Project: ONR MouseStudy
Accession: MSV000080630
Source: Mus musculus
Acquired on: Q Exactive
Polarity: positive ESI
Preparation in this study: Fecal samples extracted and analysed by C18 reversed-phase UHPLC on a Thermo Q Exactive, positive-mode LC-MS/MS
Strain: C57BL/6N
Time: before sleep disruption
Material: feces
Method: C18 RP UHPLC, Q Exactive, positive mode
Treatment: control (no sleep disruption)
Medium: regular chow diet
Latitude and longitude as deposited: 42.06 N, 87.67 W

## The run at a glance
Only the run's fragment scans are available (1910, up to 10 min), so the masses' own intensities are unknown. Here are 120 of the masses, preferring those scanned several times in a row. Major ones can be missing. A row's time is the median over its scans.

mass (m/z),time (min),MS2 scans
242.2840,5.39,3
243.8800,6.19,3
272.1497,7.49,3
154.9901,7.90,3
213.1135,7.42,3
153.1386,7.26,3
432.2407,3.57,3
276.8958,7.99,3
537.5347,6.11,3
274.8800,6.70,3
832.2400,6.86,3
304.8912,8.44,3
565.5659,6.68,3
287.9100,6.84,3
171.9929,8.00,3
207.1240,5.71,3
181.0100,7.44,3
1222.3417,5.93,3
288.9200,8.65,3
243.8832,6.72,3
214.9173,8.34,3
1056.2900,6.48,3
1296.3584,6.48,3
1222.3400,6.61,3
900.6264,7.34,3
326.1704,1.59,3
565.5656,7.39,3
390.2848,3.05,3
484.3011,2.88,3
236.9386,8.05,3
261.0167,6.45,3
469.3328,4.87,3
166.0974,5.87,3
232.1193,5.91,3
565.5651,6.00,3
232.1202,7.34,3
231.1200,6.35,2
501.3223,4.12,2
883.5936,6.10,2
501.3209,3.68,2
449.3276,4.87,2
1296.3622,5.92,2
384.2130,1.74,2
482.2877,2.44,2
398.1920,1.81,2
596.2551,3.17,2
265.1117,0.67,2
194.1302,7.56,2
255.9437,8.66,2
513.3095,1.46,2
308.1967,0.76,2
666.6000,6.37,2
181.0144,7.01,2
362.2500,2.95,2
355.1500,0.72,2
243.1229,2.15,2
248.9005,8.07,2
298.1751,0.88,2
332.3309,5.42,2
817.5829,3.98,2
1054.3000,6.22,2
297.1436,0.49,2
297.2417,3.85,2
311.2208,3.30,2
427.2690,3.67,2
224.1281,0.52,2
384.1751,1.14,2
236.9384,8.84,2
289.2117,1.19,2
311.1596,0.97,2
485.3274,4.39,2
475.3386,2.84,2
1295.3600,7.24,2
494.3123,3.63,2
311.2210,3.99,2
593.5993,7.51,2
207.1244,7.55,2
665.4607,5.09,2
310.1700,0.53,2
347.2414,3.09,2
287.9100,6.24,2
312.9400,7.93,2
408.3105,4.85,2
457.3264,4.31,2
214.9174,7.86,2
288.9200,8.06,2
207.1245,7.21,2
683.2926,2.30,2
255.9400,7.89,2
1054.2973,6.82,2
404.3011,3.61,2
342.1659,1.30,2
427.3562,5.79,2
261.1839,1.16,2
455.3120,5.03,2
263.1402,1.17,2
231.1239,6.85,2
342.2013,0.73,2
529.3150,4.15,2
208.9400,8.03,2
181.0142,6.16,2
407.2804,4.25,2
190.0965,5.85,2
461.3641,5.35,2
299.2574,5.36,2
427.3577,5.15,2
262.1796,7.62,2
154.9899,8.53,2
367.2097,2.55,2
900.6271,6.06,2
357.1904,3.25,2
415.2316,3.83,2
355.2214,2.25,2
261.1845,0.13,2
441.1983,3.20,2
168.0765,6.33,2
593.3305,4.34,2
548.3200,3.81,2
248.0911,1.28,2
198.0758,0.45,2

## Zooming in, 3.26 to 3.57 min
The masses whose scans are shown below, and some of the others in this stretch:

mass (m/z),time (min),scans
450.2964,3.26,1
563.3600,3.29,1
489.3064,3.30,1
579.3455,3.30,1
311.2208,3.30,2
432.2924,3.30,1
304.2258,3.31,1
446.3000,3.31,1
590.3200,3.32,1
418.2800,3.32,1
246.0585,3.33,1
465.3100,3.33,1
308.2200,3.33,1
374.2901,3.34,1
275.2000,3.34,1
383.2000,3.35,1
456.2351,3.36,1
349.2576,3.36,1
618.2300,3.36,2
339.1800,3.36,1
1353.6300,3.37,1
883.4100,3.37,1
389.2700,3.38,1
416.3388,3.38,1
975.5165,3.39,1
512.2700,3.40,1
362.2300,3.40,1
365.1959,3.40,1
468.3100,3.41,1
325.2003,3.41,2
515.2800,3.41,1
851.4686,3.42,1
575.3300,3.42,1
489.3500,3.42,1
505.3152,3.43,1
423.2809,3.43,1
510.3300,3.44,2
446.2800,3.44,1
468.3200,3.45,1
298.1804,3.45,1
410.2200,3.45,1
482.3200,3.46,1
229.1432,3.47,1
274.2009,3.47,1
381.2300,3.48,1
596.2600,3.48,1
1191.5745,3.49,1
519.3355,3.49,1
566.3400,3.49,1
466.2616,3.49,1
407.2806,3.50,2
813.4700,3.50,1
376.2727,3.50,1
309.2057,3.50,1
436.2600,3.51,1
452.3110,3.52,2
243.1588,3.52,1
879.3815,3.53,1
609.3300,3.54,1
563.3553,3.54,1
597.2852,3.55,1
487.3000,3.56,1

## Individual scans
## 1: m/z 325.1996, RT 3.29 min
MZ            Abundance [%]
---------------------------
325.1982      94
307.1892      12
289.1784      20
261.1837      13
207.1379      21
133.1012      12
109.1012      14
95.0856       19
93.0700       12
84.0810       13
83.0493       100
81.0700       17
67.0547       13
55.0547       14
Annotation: Mass differences fit H2O to 307.1892, 2 H2O to 289.1784, CH2O2 + H2O to 261.1837. Small ions: 133.1012 C10H13+, 109.1012 C8H13+, 95.0856 C7H11+, 93.0700 C7H9+, 84.0810 C5H10N+, 81.0700 C6H9+, 67.0547 C5H7+, 55.0547 C4H7+. Formula: undetermined. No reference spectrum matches.

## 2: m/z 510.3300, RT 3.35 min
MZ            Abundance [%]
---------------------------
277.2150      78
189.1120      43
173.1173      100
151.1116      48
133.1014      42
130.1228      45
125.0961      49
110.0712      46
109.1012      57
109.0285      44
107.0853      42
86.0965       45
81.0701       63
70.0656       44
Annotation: Ion formula C24H48NO10+; adduct and structure open.
Peak formulas, by exact mass:
- 81.0701 = C6H9+
- 107.0853 = C8H11+
- 109.0285 = C6H5O2+
- 109.1012 = C8H13+
- 125.0961 = C8H13O+
- 133.1014 = C10H13+
- 151.1116 = C10H15O+
- 173.1173 = C9H17O3+
- 189.1120 = C9H17O4+
- 277.2150 = C18H29O2+

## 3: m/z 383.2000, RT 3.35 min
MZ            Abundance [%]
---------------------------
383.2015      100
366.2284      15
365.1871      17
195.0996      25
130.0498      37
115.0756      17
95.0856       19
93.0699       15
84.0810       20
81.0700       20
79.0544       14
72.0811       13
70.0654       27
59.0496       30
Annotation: Small ions: 130.0498 C5H8NO3+, 95.0856 C7H11+, 93.0699 C7H9+, 84.0810 C5H10N+, 81.0700 C6H9+, 79.0544 C6H7+, 72.0811 C4H10N+, 70.0654 C4H8N+, 59.0496 C3H7O+. Commonly read as 84.0810 (lysine or pipecolate immonium), 70.0654 (proline immonium), though other structures fit. Ranked ion formulas (unconfirmed): C19H31N2O4S+ 0.33. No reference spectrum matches.

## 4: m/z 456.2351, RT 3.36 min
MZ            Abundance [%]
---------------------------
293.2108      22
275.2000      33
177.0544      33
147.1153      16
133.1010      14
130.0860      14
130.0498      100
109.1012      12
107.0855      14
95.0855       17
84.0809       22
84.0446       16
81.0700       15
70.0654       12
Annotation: Likely formula C21H39NO7 ([M+K]+, ion C21H39KNO7+). This ion alone may not settle the call.
Peak formulas, by exact mass:
- 70.0654 = C4H8N+
- 81.0700 = C6H9+
- 84.0446 = C4H6NO+
- 84.0809 = C5H10N+
- 95.0855 = C7H11+
- 107.0855 = C8H11+
- 109.1012 = C8H13+
- 130.0498 = C5H8NO3+
- 130.0860 = C6H12NO2+
- 133.1010 = C10H13+
- 177.0544 = C10H9O3+
- 275.2000 = C18H27O2+
- 293.2108 = C18H29O3+

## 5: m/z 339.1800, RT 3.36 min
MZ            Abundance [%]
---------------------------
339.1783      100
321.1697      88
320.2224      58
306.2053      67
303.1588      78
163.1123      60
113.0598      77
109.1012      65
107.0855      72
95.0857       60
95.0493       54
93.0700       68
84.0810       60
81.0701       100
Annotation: Mass differences fit H2O to 321.1697, 2 H2O to 303.1588. Small ions: 109.1012 C8H13+, 107.0855 C8H11+, 95.0857 C7H11+, 93.0700 C7H9+, 84.0810 C5H10N+, 81.0701 C6H9+. Commonly read as 84.0810 (lysine or pipecolate immonium), though other structures fit. Ranked ion formulas (unconfirmed): C19H23N4O2+ 0.12. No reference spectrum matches.

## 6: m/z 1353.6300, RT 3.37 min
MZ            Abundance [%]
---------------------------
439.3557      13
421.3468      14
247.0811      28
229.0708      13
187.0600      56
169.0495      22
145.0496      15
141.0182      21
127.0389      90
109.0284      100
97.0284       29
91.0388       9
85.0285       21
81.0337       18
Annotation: Ion formula probably C63H101O31+.
Peak formulas, by exact mass:
- 81.0337 = C5H5O+
- 85.0285 = C4H5O2+
- 91.0388 = C3H7O3+
- 97.0284 = C5H5O2+
- 109.0284 = C6H5O2+
- 127.0389 = C6H7O3+
- 141.0182 = C6H5O4+
- 145.0496 = C6H9O4+
- 169.0495 = C8H9O4+
- 187.0600 = C8H11O5+
- 229.0708 = C10H13O6+
- 247.0811 = C10H15O7+
- 421.3468 = C30H45O+
- 439.3557 = C30H47O2+

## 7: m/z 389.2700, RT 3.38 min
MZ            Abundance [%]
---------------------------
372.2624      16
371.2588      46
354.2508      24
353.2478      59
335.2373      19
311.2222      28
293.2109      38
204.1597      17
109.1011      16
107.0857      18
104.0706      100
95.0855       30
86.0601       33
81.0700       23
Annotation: Mass differences fit H2O to 371.2588, 2 H2O to 353.2478, 3 H2O to 335.2373, C6H6 to 311.2222. Small ions: 109.1011 C8H13+, 107.0857 C8H11+, 104.0706 C4H10NO2+, 95.0855 C7H11+, 86.0601 C4H8NO+, 81.0700 C6H9+. Formula: undetermined. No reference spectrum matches.

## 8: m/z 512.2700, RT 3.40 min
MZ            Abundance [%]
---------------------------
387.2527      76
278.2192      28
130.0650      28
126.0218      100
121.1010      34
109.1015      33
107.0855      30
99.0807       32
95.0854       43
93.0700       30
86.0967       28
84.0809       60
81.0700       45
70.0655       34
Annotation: Likely formula C26H41NO7S ([M+H]+, ion C26H42NO7S+).
Peak formulas, by exact mass:
- 70.0655 = C4H8N+
- 81.0700 = C6H9+
- 84.0809 = C5H10N+
- 86.0967 = C5H12N+
- 93.0700 = C7H9+
- 95.0854 = C7H11+
- 99.0807 = C6H11O+
- 107.0855 = C8H11+
- 109.1015 = C8H13+
- 126.0218 = C2H8NO3S+
- 130.0650 = C9H8N+
- 387.2527 = C24H35O4+

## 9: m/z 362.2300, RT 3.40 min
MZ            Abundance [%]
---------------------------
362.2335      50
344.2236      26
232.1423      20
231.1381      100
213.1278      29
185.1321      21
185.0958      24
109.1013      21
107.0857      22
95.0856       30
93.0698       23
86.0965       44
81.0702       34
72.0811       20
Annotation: Ion formula probably C21H32NO4+.
Peak formulas, by exact mass:
- 72.0811 = C4H10N+
- 81.0702 = C6H9+
- 86.0965 = C5H12N+
- 93.0698 = C7H9+
- 95.0856 = C7H11+
- 107.0857 = C8H11+
- 109.1013 = C8H13+
- 185.0958 = C13H13O+
- 185.1321 = C14H17+
- 213.1278 = C15H17O+
- 231.1381 = C15H19O2+
- 344.2236 = C21H30NO3+
- 362.2335 = precursor

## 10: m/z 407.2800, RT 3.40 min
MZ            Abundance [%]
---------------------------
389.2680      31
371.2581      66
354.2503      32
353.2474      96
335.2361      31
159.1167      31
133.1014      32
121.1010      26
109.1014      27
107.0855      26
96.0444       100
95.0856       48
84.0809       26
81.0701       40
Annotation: Mass differences fit H2O to 389.2680, 2 H2O to 371.2581, 3 H2O to 353.2474. Small ions: 159.1167 C12H15+, 133.1014 C10H13+, 109.1014 C8H13+, 107.0855 C8H11+, 95.0856 C7H11+, 84.0809 C5H10N+, 81.0701 C6H9+. Commonly read as 84.0809 (lysine or pipecolate immonium), though other structures fit. Formula: undetermined. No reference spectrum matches.

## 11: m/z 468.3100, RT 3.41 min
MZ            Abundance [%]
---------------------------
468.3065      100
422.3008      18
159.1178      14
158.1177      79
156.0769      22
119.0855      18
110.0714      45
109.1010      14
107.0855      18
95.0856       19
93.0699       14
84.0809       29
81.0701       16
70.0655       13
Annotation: Ion formula probably C24H42N3O6+. This scan alone may not settle the call.
Peak formulas, by exact mass:
- 70.0655 = C4H8N+
- 81.0701 = C6H9+
- 84.0809 = C5H10N+
- 93.0699 = C7H9+
- 95.0856 = C7H11+
- 107.0855 = C8H11+
- 109.1010 = C8H13+
- 110.0714 = C5H8N3+
- 119.0855 = C9H11+
- 156.0769 = C6H10N3O2+
- 158.1177 = C8H16NO2+
- 159.1178 = C12H15+
- 422.3008 = C23H40N3O4+
- 468.3065 = precursor

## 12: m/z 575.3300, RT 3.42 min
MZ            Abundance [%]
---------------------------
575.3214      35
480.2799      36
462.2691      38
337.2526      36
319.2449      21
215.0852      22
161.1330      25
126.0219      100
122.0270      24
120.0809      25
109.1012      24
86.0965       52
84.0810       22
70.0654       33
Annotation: Small ions: 161.1330 C12H17+, 120.0809 C8H10N+, 109.1012 C8H13+, 86.0965 C5H12N+, 84.0810 C5H10N+, 70.0654 C4H8N+. Commonly read as 120.0809 (phenylalanine immonium), 86.0965 (leucine or isoleucine immonium), 84.0810 (lysine or pipecolate immonium), though other structures fit. Formula: undetermined. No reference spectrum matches.

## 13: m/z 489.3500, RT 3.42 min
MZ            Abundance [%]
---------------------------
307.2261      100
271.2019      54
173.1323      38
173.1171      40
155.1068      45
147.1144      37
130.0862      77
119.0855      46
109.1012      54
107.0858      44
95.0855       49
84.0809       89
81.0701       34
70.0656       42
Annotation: Small ions: 119.0855 C9H11+, 109.1012 C8H13+, 107.0858 C8H11+, 95.0855 C7H11+, 84.0809 C5H10N+, 81.0701 C6H9+, 70.0656 C4H8N+. Commonly read as 84.0809 (lysine or pipecolate immonium), 70.0656 (proline immonium), though other structures fit. Formula: undetermined. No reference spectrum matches.

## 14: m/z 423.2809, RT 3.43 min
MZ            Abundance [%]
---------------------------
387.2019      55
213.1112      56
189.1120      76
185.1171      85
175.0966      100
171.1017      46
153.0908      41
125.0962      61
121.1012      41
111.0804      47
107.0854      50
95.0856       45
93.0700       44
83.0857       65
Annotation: Small ions: 107.0854 C8H11+, 95.0856 C7H11+, 93.0700 C7H9+, 83.0857 C6H11+. Formula: undetermined. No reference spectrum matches.

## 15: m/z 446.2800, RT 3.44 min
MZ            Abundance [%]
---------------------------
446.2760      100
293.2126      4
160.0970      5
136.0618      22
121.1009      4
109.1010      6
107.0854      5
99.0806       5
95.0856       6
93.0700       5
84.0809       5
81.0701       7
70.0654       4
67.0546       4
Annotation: Small ions: 109.1010 C8H13+, 107.0854 C8H11+, 95.0856 C7H11+, 93.0700 C7H9+, 84.0809 C5H10N+, 81.0701 C6H9+, 70.0654 C4H8N+, 67.0546 C5H7+. Commonly read as 84.0809 (lysine or pipecolate immonium), 70.0654 (proline immonium), though other structures fit. Formula: undetermined. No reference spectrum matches.

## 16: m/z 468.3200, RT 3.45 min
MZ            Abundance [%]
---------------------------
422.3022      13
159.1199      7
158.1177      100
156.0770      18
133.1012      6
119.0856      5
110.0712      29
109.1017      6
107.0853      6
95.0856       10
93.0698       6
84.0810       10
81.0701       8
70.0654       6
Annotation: Small ions: 133.1012 C10H13+, 119.0856 C9H11+, 109.1017 C8H13+, 107.0853 C8H11+, 95.0856 C7H11+, 93.0698 C7H9+, 84.0810 C5H10N+, 81.0701 C6H9+, 70.0654 C4H8N+. Ranked ion formulas (unconfirmed): C28H42N3O3+ 0.09. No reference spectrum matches.

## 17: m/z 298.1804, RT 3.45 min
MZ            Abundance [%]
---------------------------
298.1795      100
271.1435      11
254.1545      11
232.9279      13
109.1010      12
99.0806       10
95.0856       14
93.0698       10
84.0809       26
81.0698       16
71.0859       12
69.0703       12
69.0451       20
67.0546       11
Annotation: Small ions: 109.1010 C8H13+, 95.0856 C7H11+, 93.0698 C7H9+, 84.0809 C5H10N+, 81.0698 C6H9+, 71.0859 C5H11+, 69.0703 C5H9+, 69.0451 C3H5N2+, 67.0546 C5H7+. Commonly read as 84.0809 (lysine or pipecolate immonium), though other structures fit. Formula: undetermined. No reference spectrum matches.

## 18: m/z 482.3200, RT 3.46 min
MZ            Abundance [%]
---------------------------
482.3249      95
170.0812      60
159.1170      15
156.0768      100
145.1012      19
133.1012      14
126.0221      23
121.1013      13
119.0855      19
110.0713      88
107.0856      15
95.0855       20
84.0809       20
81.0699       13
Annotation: Small ions: 159.1170 C12H15+, 145.1012 C11H13+, 133.1012 C10H13+, 119.0855 C9H11+, 107.0856 C8H11+, 95.0855 C7H11+, 84.0809 C5H10N+, 81.0699 C6H9+. Commonly read as 84.0809 (lysine or pipecolate immonium), though other structures fit. Ranked ion formulas (unconfirmed): C23H49NO7P+ 0.09. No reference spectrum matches.

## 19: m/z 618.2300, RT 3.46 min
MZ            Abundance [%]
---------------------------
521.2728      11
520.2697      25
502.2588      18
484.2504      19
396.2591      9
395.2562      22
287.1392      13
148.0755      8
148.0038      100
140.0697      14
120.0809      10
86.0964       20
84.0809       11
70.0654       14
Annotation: Small ions: 120.0809 C8H10N+, 86.0964 C5H12N+, 84.0809 C5H10N+, 70.0654 C4H8N+. Commonly read as 86.0964 (leucine or isoleucine immonium), though other structures fit. Formula: undetermined. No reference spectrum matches.

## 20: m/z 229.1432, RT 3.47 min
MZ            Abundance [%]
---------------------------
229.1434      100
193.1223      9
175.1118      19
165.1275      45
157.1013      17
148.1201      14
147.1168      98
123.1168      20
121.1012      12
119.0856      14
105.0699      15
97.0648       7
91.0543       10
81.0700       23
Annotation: Ion formula C12H21O4+; adduct and structure open.
Peak formulas, by exact mass:
- 81.0700 = C6H9+
- 91.0543 = C7H7+
- 97.0648 = C6H9O+
- 105.0699 = C8H9+
- 119.0856 = C9H11+
- 123.1168 = C9H15+
- 147.1168 = C11H15+
- 157.1013 = C12H13+
- 165.1275 = C11H17O+
- 175.1118 = C12H15O+
- 193.1223 = C12H17O2+
- 229.1434 = precursor

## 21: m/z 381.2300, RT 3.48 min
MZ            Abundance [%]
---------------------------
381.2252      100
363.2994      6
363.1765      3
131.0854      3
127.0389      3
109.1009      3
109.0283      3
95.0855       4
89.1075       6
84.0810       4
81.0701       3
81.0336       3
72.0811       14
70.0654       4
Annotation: Small ions: 131.0854 C10H11+, 109.1009 C8H13+, 95.0855 C7H11+, 89.1075 C4H13N2+, 84.0810 C5H10N+, 81.0701 C6H9+, 72.0811 C4H10N+, 70.0654 C4H8N+. Commonly read as 84.0810 (lysine or pipecolate immonium), 70.0654 (proline immonium), though other structures fit. Formula: undetermined. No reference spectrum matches.

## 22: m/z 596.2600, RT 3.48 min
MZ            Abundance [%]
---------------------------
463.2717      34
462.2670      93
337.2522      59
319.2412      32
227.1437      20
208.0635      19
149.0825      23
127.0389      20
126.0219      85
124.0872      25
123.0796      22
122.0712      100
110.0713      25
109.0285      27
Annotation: Ion formula C26H46NO10S2+; adduct and structure open. Likely class: Steroids and steroid derivatives.
Peak formulas, by exact mass:
- 109.0285 = C6H5O2+
- 123.0796 = C8H11O+
- 126.0219 = C2H8NO3S+
- 127.0389 = C6H7O3+
- 208.0635 = C7H14NO4S+
- 227.1437 = C16H19O+
- 319.2412 = C24H31+
- 337.2522 = C24H33O+

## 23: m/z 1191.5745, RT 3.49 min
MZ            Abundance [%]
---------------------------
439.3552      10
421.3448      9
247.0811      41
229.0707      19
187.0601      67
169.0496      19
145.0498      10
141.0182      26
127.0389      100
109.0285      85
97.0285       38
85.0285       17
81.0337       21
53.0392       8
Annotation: Ion formula C57H91O26+; adduct and structure open. Likely class: Organooxygen compounds.
Peak formulas, by exact mass:
- 53.0392 = C4H5+
- 81.0337 = C5H5O+
- 85.0285 = C4H5O2+
- 97.0285 = C5H5O2+
- 109.0285 = C6H5O2+
- 127.0389 = C6H7O3+
- 141.0182 = C6H5O4+
- 145.0498 = C6H9O4+
- 169.0496 = C8H9O4+
- 187.0601 = C8H11O5+
- 229.0707 = C10H13O6+
- 247.0811 = C10H15O7+
- 421.3448 = C30H45O+
- 439.3552 = C30H47O2+

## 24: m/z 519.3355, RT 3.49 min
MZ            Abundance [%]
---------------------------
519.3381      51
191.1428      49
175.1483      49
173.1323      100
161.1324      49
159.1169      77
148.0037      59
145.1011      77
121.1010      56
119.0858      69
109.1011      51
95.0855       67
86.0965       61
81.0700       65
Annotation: Small ions: 173.1323 C13H17+, 161.1324 C12H17+, 159.1169 C12H15+, 145.1011 C11H13+, 119.0858 C9H11+, 109.1011 C8H13+, 95.0855 C7H11+, 86.0965 C5H12N+, 81.0700 C6H9+. Commonly read as 86.0965 (leucine or isoleucine immonium), though other structures fit. Formula: undetermined. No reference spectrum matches.

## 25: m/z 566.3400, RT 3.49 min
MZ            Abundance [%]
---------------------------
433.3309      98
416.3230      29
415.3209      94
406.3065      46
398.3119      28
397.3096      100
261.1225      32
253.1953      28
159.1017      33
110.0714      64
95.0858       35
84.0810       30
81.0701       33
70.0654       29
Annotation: Ion formula probably C27H52NO9S+. Likely class: Steroids and steroid derivatives.
Peak formulas, by exact mass:
- 81.0701 = C6H9+
- 95.0858 = C7H11+
- 159.1017 = C8H15O3+
- 253.1953 = C19H25+
- 415.3209 = C24H47O3S+

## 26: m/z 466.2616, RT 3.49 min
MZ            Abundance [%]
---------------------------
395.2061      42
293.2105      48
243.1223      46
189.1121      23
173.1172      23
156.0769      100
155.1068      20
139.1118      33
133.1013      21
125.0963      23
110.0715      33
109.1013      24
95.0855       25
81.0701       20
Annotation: Ion formula probably C19H41NNaO10+. This ion alone may not settle the call.
Peak formulas, by exact mass:
- 81.0701 = C6H9+
- 95.0855 = C7H11+
- 109.1013 = C8H13+
- 125.0963 = C8H13O+
- 133.1013 = C10H13+
- 139.1118 = C9H15O+
- 155.1068 = C9H15O2+
- 173.1172 = C9H17O3+
- 189.1121 = C9H17O4+

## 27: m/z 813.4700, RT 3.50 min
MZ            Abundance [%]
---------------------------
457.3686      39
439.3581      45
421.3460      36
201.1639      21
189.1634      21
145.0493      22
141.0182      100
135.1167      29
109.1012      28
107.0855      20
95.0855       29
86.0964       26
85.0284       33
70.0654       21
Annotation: Small ions: 135.1167 C10H15+, 109.1012 C8H13+, 107.0855 C8H11+, 95.0855 C7H11+, 86.0964 C5H12N+, 85.0284 C4H5O2+, 70.0654 C4H8N+. Commonly read as 86.0964 (leucine or isoleucine immonium), 70.0654 (proline immonium), though other structures fit. Formula: undetermined. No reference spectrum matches.

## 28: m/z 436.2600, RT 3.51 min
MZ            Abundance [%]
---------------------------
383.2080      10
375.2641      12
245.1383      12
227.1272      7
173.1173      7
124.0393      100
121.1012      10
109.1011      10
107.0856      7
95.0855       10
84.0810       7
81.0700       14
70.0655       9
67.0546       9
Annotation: Small ions: 109.1011 C8H13+, 107.0856 C8H11+, 95.0855 C7H11+, 84.0810 C5H10N+, 81.0700 C6H9+, 70.0655 C4H8N+, 67.0546 C5H7+. Formula: undetermined. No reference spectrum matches.

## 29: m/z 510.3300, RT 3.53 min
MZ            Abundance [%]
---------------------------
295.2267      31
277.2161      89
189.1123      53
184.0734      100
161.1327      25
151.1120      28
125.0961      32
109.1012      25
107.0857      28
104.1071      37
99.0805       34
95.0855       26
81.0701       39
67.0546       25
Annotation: Small ions: 161.1327 C12H17+, 109.1012 C8H13+, 107.0857 C8H11+, 104.1071 C5H14NO+, 95.0855 C7H11+, 81.0701 C6H9+, 67.0546 C5H7+. Commonly read as 104.1071 (choline), though other structures fit. Formula: undetermined. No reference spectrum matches.

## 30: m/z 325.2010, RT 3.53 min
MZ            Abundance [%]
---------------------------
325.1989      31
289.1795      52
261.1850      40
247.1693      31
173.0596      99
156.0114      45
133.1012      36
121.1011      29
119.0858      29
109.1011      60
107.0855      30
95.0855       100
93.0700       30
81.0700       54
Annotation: Mass differences fit 2 H2O to 289.1795, CH2O2 + H2O to 261.1850. Small ions: 133.1012 C10H13+, 119.0858 C9H11+, 109.1011 C8H13+, 107.0855 C8H11+, 95.0855 C7H11+, 93.0700 C7H9+, 81.0700 C6H9+. Formula: undetermined. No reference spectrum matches.

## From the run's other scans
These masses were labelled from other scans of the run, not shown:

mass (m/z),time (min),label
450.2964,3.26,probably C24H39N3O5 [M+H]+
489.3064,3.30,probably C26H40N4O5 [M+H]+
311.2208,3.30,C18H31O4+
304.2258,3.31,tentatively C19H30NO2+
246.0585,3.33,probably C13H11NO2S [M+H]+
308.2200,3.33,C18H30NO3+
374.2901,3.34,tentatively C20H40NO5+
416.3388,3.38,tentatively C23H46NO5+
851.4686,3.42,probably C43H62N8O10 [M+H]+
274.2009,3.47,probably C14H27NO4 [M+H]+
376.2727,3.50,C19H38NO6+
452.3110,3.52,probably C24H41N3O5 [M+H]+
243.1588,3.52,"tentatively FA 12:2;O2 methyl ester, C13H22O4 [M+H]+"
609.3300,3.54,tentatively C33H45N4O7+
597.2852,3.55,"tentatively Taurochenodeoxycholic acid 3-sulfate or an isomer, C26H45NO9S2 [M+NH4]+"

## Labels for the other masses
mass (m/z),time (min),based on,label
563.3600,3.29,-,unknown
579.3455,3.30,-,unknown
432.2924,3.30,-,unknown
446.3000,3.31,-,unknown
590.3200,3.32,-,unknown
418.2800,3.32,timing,probably [M+H]+ of the molecule that gives 456.2351 (C21H39NO7)
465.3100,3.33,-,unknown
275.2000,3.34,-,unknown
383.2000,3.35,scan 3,unknown
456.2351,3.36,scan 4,probably C21H39NO7 [M+K]+
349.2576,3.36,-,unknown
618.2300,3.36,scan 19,unknown
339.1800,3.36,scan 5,unknown
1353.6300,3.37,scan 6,tentatively C63H101O31+
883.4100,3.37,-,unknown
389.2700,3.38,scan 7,unknown
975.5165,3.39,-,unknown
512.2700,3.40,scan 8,probably C26H41NO7S [M+H]+
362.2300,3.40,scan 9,tentatively C21H32NO4+
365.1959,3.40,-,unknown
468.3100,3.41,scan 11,tentatively C24H42N3O6+
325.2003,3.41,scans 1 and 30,unknown
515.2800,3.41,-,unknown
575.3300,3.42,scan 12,unknown
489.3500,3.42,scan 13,unknown
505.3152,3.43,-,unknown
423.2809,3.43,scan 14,unknown
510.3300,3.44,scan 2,C24H48NO10+
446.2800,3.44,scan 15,unknown
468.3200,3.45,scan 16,unknown
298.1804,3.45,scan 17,unknown
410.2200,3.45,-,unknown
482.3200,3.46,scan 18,unknown
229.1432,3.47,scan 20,C12H21O4+
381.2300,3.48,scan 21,unknown
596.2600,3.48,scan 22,C26H46NO10S2+
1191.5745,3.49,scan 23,C57H91O26+
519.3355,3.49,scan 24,unknown
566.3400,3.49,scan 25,tentatively C27H52NO9S+
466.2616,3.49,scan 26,tentatively C19H41NNaO10+
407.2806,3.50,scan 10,unknown
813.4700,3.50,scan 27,unknown
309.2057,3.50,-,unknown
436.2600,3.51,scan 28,unknown
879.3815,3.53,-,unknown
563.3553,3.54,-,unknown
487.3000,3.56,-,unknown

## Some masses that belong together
- At 3.36 min, 2 masses probably come from one molecule, C21H39NO7: 456.2351 [M+K]+ and 418.2800 [M+H]+.